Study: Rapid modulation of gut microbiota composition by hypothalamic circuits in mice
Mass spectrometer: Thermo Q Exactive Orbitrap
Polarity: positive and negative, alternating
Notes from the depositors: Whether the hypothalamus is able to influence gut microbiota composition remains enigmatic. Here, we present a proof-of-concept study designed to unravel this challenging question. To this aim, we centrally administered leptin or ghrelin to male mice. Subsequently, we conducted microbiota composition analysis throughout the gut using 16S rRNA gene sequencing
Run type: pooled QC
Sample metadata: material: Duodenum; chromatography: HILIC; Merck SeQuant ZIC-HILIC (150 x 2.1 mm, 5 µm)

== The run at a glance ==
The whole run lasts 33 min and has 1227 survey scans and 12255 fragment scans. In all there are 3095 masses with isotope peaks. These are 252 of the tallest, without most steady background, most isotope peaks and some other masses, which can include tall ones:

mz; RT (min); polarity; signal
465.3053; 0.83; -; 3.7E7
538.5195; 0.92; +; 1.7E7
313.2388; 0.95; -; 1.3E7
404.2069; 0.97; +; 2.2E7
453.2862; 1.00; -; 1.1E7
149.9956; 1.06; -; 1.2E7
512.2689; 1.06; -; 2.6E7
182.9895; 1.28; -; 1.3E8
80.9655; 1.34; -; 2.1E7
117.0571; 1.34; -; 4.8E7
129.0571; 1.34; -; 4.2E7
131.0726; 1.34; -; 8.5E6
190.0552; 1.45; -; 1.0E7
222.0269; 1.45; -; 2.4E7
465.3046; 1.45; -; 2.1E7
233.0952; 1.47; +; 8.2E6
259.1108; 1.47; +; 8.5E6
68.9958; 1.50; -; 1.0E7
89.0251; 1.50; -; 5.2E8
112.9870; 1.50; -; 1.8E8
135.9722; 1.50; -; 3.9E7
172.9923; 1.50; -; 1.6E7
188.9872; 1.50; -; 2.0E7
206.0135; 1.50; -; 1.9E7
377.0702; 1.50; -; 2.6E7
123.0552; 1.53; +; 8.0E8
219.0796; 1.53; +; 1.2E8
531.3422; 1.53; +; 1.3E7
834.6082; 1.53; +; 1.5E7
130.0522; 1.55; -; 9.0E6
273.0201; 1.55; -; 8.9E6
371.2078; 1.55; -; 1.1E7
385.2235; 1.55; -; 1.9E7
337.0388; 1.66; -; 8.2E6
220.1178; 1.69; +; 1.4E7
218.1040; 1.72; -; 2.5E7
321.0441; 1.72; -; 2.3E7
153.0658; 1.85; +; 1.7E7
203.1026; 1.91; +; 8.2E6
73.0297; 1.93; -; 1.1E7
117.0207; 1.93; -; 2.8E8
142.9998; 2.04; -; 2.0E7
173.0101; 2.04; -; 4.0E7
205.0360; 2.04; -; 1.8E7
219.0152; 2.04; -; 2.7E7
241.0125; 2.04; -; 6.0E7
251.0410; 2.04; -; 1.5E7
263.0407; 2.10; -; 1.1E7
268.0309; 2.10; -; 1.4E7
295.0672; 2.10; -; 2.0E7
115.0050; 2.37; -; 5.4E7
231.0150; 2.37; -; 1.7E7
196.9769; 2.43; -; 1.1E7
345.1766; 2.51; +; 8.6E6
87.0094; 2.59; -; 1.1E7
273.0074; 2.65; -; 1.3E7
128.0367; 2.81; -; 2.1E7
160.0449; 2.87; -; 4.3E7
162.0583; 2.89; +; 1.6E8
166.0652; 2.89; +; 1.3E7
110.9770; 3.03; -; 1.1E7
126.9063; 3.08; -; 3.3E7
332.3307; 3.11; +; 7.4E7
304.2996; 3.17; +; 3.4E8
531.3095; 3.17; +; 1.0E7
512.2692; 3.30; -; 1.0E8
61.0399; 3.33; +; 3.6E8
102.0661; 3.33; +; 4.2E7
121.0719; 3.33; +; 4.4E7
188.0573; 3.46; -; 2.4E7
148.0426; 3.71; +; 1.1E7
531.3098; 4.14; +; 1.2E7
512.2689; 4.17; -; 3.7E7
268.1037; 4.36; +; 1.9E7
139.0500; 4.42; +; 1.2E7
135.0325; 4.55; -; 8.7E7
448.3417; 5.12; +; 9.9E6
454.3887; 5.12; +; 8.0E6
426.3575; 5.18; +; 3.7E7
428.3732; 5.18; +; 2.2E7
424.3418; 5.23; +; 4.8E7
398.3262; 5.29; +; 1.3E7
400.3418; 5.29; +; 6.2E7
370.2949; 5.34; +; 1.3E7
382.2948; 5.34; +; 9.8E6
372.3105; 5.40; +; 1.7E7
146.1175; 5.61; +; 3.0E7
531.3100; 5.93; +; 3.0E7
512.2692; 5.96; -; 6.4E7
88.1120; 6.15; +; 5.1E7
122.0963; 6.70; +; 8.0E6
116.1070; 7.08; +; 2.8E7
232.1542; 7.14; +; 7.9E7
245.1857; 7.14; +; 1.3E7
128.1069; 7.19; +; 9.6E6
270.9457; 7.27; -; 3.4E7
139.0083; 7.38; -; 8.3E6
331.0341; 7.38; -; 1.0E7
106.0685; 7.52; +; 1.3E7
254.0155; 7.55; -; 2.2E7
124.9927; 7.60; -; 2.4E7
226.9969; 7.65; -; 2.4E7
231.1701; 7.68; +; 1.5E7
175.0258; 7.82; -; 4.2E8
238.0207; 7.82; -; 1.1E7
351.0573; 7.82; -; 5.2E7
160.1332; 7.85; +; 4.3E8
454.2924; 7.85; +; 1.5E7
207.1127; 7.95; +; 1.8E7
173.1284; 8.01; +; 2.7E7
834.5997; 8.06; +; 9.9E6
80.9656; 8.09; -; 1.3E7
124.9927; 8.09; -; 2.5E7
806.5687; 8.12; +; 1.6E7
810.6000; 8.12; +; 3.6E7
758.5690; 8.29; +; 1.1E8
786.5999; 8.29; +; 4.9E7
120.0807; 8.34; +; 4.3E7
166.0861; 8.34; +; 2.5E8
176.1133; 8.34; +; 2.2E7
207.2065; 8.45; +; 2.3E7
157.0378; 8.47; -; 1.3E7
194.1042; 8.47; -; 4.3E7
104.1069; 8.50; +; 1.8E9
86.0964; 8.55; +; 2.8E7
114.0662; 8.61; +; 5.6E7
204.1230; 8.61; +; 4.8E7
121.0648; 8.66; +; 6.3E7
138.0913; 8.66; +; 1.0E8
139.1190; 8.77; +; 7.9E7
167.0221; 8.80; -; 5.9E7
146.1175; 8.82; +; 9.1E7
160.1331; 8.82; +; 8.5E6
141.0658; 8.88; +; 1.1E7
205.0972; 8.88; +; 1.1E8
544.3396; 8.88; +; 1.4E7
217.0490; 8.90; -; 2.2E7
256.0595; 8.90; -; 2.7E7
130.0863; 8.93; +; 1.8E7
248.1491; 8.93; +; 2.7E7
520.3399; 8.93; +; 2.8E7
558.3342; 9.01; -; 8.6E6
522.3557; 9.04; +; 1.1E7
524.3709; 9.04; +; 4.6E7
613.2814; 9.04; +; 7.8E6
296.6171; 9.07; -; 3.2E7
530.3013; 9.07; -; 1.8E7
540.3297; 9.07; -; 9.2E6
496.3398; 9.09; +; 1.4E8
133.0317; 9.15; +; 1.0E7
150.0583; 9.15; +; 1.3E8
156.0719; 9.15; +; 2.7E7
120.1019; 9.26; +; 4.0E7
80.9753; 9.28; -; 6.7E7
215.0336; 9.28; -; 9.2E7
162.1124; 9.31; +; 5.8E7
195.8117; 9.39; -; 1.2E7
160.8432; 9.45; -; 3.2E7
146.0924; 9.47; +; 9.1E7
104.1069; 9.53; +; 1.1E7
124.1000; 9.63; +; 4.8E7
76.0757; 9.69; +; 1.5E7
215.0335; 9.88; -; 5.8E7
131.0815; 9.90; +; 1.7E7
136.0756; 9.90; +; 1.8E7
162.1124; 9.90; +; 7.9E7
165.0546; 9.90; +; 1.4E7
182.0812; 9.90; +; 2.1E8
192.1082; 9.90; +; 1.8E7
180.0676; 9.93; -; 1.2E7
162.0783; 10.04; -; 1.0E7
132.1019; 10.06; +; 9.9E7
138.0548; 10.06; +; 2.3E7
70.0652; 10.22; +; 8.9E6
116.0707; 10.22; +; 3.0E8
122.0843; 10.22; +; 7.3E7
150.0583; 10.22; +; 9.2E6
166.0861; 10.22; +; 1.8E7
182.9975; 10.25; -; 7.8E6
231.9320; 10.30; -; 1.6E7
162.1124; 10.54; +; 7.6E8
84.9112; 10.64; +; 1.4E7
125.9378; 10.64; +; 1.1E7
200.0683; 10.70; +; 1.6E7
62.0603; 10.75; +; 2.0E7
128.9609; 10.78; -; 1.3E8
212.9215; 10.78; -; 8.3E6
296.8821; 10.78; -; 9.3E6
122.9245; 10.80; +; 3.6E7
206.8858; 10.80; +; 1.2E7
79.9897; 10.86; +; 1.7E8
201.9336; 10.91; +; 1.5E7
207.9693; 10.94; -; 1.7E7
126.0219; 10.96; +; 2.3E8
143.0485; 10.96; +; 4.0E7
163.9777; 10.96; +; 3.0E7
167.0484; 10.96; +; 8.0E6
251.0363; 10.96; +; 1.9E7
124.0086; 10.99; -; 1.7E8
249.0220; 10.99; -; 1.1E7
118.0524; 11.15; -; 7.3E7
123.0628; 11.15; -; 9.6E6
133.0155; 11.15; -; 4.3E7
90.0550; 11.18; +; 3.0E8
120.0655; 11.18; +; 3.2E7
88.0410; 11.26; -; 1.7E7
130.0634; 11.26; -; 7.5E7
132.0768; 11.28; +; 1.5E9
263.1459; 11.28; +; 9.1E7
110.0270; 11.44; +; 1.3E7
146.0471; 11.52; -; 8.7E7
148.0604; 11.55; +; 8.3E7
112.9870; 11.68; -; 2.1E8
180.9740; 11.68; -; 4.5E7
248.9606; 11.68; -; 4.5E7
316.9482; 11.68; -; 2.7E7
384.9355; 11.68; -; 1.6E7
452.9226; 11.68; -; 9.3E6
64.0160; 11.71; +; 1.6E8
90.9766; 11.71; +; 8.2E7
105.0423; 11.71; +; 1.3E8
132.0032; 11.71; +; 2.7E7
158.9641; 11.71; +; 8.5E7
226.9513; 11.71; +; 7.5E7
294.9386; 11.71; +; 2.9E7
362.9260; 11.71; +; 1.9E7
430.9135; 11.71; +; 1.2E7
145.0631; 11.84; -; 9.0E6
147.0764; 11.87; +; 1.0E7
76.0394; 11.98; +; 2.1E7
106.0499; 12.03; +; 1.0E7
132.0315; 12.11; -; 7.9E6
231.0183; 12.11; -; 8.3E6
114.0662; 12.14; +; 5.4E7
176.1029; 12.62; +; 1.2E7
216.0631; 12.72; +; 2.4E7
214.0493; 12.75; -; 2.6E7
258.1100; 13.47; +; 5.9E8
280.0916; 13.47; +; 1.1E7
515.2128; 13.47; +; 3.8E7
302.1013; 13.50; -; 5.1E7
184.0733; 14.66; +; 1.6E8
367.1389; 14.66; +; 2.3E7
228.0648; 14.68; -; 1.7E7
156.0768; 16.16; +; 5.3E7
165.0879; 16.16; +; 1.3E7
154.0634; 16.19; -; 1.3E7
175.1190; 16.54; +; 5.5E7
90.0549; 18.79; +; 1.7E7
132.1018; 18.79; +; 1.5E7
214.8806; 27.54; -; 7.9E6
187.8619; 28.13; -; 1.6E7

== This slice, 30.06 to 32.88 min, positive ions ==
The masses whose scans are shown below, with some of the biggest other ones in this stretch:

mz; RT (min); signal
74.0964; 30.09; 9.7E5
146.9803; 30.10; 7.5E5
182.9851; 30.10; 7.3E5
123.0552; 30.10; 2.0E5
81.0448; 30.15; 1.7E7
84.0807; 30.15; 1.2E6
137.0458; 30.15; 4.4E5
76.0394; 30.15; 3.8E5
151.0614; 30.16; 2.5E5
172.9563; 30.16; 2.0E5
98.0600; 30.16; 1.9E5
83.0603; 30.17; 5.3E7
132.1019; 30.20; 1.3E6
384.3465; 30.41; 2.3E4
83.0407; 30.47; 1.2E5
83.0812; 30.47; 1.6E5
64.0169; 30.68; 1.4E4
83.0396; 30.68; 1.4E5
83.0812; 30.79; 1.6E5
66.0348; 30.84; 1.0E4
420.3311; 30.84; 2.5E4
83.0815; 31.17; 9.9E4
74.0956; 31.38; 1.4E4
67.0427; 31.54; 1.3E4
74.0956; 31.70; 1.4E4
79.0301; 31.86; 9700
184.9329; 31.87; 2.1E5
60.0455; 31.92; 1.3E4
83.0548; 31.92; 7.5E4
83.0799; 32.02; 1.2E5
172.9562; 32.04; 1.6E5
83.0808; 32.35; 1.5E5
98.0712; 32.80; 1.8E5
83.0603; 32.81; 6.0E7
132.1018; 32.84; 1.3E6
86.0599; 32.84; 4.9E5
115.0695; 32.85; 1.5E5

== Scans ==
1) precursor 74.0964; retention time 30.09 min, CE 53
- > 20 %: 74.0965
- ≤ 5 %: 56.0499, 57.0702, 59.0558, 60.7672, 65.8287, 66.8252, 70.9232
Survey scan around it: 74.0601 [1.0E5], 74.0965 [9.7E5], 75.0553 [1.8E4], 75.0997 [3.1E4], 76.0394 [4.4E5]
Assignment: Ion formula C4H12N+; adduct and structure open.

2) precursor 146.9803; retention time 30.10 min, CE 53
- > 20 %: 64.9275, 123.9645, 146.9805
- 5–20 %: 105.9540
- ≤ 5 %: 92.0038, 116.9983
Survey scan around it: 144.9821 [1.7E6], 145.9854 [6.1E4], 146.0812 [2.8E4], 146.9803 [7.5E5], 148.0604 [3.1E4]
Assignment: Reads as inorganic or metal-containing ion.

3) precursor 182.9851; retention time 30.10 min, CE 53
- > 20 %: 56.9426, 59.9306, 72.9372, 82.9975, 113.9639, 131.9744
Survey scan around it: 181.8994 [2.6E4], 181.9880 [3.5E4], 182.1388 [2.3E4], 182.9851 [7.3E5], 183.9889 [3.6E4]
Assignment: Reads as inorganic or metal-containing ion.

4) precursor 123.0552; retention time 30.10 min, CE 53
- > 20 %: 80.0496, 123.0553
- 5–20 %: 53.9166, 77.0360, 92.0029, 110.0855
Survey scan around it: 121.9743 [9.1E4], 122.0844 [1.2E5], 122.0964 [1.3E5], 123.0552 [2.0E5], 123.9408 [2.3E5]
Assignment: Likely formula C6H6N2O ([M+H]+, ion C6H7N2O+).

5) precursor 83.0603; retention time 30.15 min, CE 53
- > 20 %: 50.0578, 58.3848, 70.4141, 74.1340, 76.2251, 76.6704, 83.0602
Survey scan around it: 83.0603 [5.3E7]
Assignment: Ion formula C4H7N2+; adduct and structure open. This scan alone may not settle the call. Some main peaks are unassigned, so the spectrum may be mixed.

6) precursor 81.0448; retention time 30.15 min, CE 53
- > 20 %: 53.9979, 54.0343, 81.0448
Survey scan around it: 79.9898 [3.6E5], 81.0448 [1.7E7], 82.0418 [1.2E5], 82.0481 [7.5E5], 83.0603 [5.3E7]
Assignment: Likely formula C4H4N2 ([M+H]+, ion C4H5N2+). This scan alone may not settle the call.
Assigned peaks:
- 54.0343 = C3H4N+ (loss of HCN)
- 81.0448 = C4H5N2+ precursor

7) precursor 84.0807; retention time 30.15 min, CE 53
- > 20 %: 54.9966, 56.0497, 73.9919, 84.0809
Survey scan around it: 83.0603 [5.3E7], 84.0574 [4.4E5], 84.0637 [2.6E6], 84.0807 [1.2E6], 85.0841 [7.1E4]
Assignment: Likely formula C5H9N ([M+H]+, ion C5H10N+). The spectrum may be mixed.

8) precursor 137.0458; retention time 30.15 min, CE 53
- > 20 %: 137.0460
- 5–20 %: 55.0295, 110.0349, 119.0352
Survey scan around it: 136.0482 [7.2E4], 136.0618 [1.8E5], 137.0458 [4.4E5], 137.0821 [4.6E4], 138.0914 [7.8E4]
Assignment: Tentatively Allopurinol, Oc1ncnc2n[nH]cc12 or a related isomer (C5H4N4O, [M+H]+).
Assigned peaks:
- 55.0295 = C2H3N2+ (loss of C3H2N2O)
- 110.0349 = C4H4N3O+ (loss of HCN)
- 119.0352 = C5H3N4+ (loss of H2O)
- 137.0460 = C5H5N4O+ precursor
Structure candidates for C5H4N4O [M+H]+, most likely first:
- Allopurinol, Oc1ncnc2n[nH]cc12 0.48
- none of these 0.52

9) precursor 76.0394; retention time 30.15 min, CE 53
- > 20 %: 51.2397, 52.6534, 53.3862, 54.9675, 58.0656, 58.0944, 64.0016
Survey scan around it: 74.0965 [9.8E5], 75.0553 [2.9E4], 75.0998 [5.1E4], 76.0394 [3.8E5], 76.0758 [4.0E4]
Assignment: Ion formula probably C2H6NO2+. Some main peaks are unassigned, so the spectrum may be mixed.

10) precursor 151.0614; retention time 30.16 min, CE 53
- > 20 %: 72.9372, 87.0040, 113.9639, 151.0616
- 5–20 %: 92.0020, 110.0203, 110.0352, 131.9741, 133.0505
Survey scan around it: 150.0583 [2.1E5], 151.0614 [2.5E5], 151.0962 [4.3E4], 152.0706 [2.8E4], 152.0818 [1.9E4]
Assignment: Ion formula C6H7N4O+; adduct and structure open. This scan alone may not settle the call.

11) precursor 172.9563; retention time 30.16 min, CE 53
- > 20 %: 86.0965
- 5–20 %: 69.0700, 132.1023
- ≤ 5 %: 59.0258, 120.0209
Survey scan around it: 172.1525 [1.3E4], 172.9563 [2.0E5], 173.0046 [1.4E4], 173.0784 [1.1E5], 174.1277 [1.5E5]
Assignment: No annotation.

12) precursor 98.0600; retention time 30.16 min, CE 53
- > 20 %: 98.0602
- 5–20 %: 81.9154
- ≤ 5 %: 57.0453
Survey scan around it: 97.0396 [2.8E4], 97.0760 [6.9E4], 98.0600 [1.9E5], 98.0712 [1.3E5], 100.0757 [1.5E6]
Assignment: Ion formula probably C5H8NO+. This scan alone may not settle the call.

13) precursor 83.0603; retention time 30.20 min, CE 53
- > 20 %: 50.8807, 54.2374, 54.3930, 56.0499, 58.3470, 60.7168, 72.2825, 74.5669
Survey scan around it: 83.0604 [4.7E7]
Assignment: Ion formula C4H7N2+; adduct and structure open. This scan alone may not settle the call. Some main peaks are unassigned, so the spectrum may be mixed.

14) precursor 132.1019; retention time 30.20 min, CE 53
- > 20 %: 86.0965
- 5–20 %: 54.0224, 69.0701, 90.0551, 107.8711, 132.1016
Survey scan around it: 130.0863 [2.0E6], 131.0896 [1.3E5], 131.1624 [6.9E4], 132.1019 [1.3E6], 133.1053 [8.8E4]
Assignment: Tentatively Leucine, CC(C)CC(N)C(=O)O or a related isomer (C6H13NO2, [M+H]+). Likely class: Carboxylic acids and derivatives.
Assigned peaks:
- 69.0701 = C5H9+ (loss of CH5NO2)
- 86.0965 = C5H12N+ (loss of CH2O2)
- 90.0551 = C3H8NO2+ (loss of C3H6)
- 132.1016 = C6H14NO2+ precursor
Structure candidates for C6H13NO2 [M+H]+, most likely first:
- Leucine, CC(C)CC(N)C(=O)O 0.39
- Isoleucine, CCC(C)C(N)C(=O)O 0.10
- none of these 0.51

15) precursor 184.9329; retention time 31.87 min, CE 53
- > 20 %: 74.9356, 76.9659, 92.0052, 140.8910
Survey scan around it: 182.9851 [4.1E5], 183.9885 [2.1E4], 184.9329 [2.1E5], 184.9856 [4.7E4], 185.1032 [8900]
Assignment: Reads as inorganic or metal-containing ion.

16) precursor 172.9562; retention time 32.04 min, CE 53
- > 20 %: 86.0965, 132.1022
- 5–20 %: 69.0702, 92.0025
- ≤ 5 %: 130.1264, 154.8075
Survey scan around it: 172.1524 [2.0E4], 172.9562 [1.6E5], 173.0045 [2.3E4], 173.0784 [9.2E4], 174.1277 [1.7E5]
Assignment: No annotation.

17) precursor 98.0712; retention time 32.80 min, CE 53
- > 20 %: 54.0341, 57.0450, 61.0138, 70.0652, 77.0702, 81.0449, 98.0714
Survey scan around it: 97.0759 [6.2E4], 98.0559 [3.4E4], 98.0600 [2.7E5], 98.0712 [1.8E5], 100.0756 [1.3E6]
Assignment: Ion formula C4H8N3+; adduct and structure open. The spectrum may be mixed.

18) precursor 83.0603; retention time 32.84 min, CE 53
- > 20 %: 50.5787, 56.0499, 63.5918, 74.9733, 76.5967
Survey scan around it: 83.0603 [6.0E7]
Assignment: Ion formula C4H7N2+; adduct and structure open. This scan alone may not settle the call. Some main peaks are unassigned, so the spectrum may be mixed.

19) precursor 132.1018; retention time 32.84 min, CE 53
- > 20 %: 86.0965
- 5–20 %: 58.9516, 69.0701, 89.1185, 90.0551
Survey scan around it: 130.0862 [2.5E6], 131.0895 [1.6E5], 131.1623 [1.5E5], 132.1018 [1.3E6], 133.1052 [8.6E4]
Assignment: Tentatively Leucine, CC(C)CC(N)C(=O)O or a related isomer (C6H13NO2, [M+H]+). Likely class: Carboxylic acids and derivatives.
Assigned peaks:
- 69.0701 = C5H9+ (loss of CH5NO2)
- 86.0965 = C5H12N+ (loss of CH2O2)
- 90.0551 = C3H8NO2+ (loss of C3H6)
Structure candidates for C6H13NO2 [M+H]+, most likely first:
- Leucine, CC(C)CC(N)C(=O)O 0.39
- Isoleucine, CCC(C)C(N)C(=O)O 0.10
- none of these 0.51

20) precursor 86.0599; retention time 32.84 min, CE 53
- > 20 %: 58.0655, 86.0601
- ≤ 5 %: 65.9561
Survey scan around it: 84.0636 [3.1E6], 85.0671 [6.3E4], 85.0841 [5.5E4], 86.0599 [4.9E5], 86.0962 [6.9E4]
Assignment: Ion formula C4H8NO+; adduct and structure open. This scan alone may not settle the call.
Assigned peaks:
- 58.0655 = C3H8N+ (loss of CO)
- 86.0601 = C4H8NO+ precursor

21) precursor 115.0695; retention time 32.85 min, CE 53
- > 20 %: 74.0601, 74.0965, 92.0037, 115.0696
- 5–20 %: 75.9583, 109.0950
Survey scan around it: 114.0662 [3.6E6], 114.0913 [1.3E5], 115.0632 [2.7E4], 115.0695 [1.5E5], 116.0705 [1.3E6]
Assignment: Ion formula probably C4H8N3O+. The selected precursor is its M+1 isotope peak.

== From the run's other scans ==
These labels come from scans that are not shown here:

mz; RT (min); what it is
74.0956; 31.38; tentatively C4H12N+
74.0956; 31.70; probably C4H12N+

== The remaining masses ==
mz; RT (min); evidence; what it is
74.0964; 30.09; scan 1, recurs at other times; probably C4H12N+ (perhaps background, or a peak's tail)
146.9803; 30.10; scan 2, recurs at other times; probably an inorganic or metal-containing ion (perhaps background, or a peak's tail)
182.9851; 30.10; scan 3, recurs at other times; probably an inorganic or metal-containing ion (perhaps background, or a peak's tail)
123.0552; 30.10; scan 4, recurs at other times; probably C6H6N2O [M+H]+ (perhaps background, or a peak's tail)
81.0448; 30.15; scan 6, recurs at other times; probably C4H4N2 [M+H]+ (perhaps background, or a peak's tail)
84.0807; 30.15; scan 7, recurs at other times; probably C5H9N [M+H]+ (the spectrum may be mixed) (perhaps background, or a peak's tail)
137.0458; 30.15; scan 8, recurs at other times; tentatively Allopurinol or an isomer, C5H4N4O [M+H]+ (perhaps background, or a peak's tail)
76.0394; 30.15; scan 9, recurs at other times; tentatively C2H6NO2+ (the spectrum may be mixed) (perhaps background, or a peak's tail)
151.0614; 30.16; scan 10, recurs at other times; probably C6H7N4O+ (perhaps background, or a peak's tail)
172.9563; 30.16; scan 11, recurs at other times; unlabelled (perhaps background, or a peak's tail)
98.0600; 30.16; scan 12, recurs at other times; tentatively C5H8NO+ (perhaps background, or a peak's tail)
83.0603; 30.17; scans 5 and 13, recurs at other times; probably C4H7N2+ (the spectrum may be mixed) (perhaps background, or a peak's tail)
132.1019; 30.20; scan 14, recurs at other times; tentatively Leucine or an isomer, C6H13NO2 [M+H]+ (perhaps background, or a peak's tail)
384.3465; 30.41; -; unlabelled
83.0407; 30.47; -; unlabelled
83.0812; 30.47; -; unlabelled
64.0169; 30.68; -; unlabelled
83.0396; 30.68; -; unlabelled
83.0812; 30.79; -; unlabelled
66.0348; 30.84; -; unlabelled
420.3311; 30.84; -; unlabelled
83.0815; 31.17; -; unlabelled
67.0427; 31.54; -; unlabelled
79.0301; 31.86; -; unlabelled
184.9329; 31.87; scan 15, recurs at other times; probably an inorganic or metal-containing ion (perhaps background, or a peak's tail)
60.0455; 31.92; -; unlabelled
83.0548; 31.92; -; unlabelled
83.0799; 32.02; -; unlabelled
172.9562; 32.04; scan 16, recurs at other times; unlabelled (perhaps background, or a peak's tail)
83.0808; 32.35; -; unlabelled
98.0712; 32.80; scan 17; probably C4H8N3+ (the spectrum may be mixed)
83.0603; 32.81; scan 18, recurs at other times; probably C4H7N2+ (the spectrum may be mixed) (perhaps background, or a peak's tail)
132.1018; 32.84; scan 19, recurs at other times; tentatively Leucine or an isomer, C6H13NO2 [M+H]+ (perhaps background, or a peak's tail)
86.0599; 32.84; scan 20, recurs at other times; probably C4H8NO+ (perhaps background, or a peak's tail)
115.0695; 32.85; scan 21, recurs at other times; perhaps an isotope peak of C4H8N3O+ (perhaps background, or a peak's tail)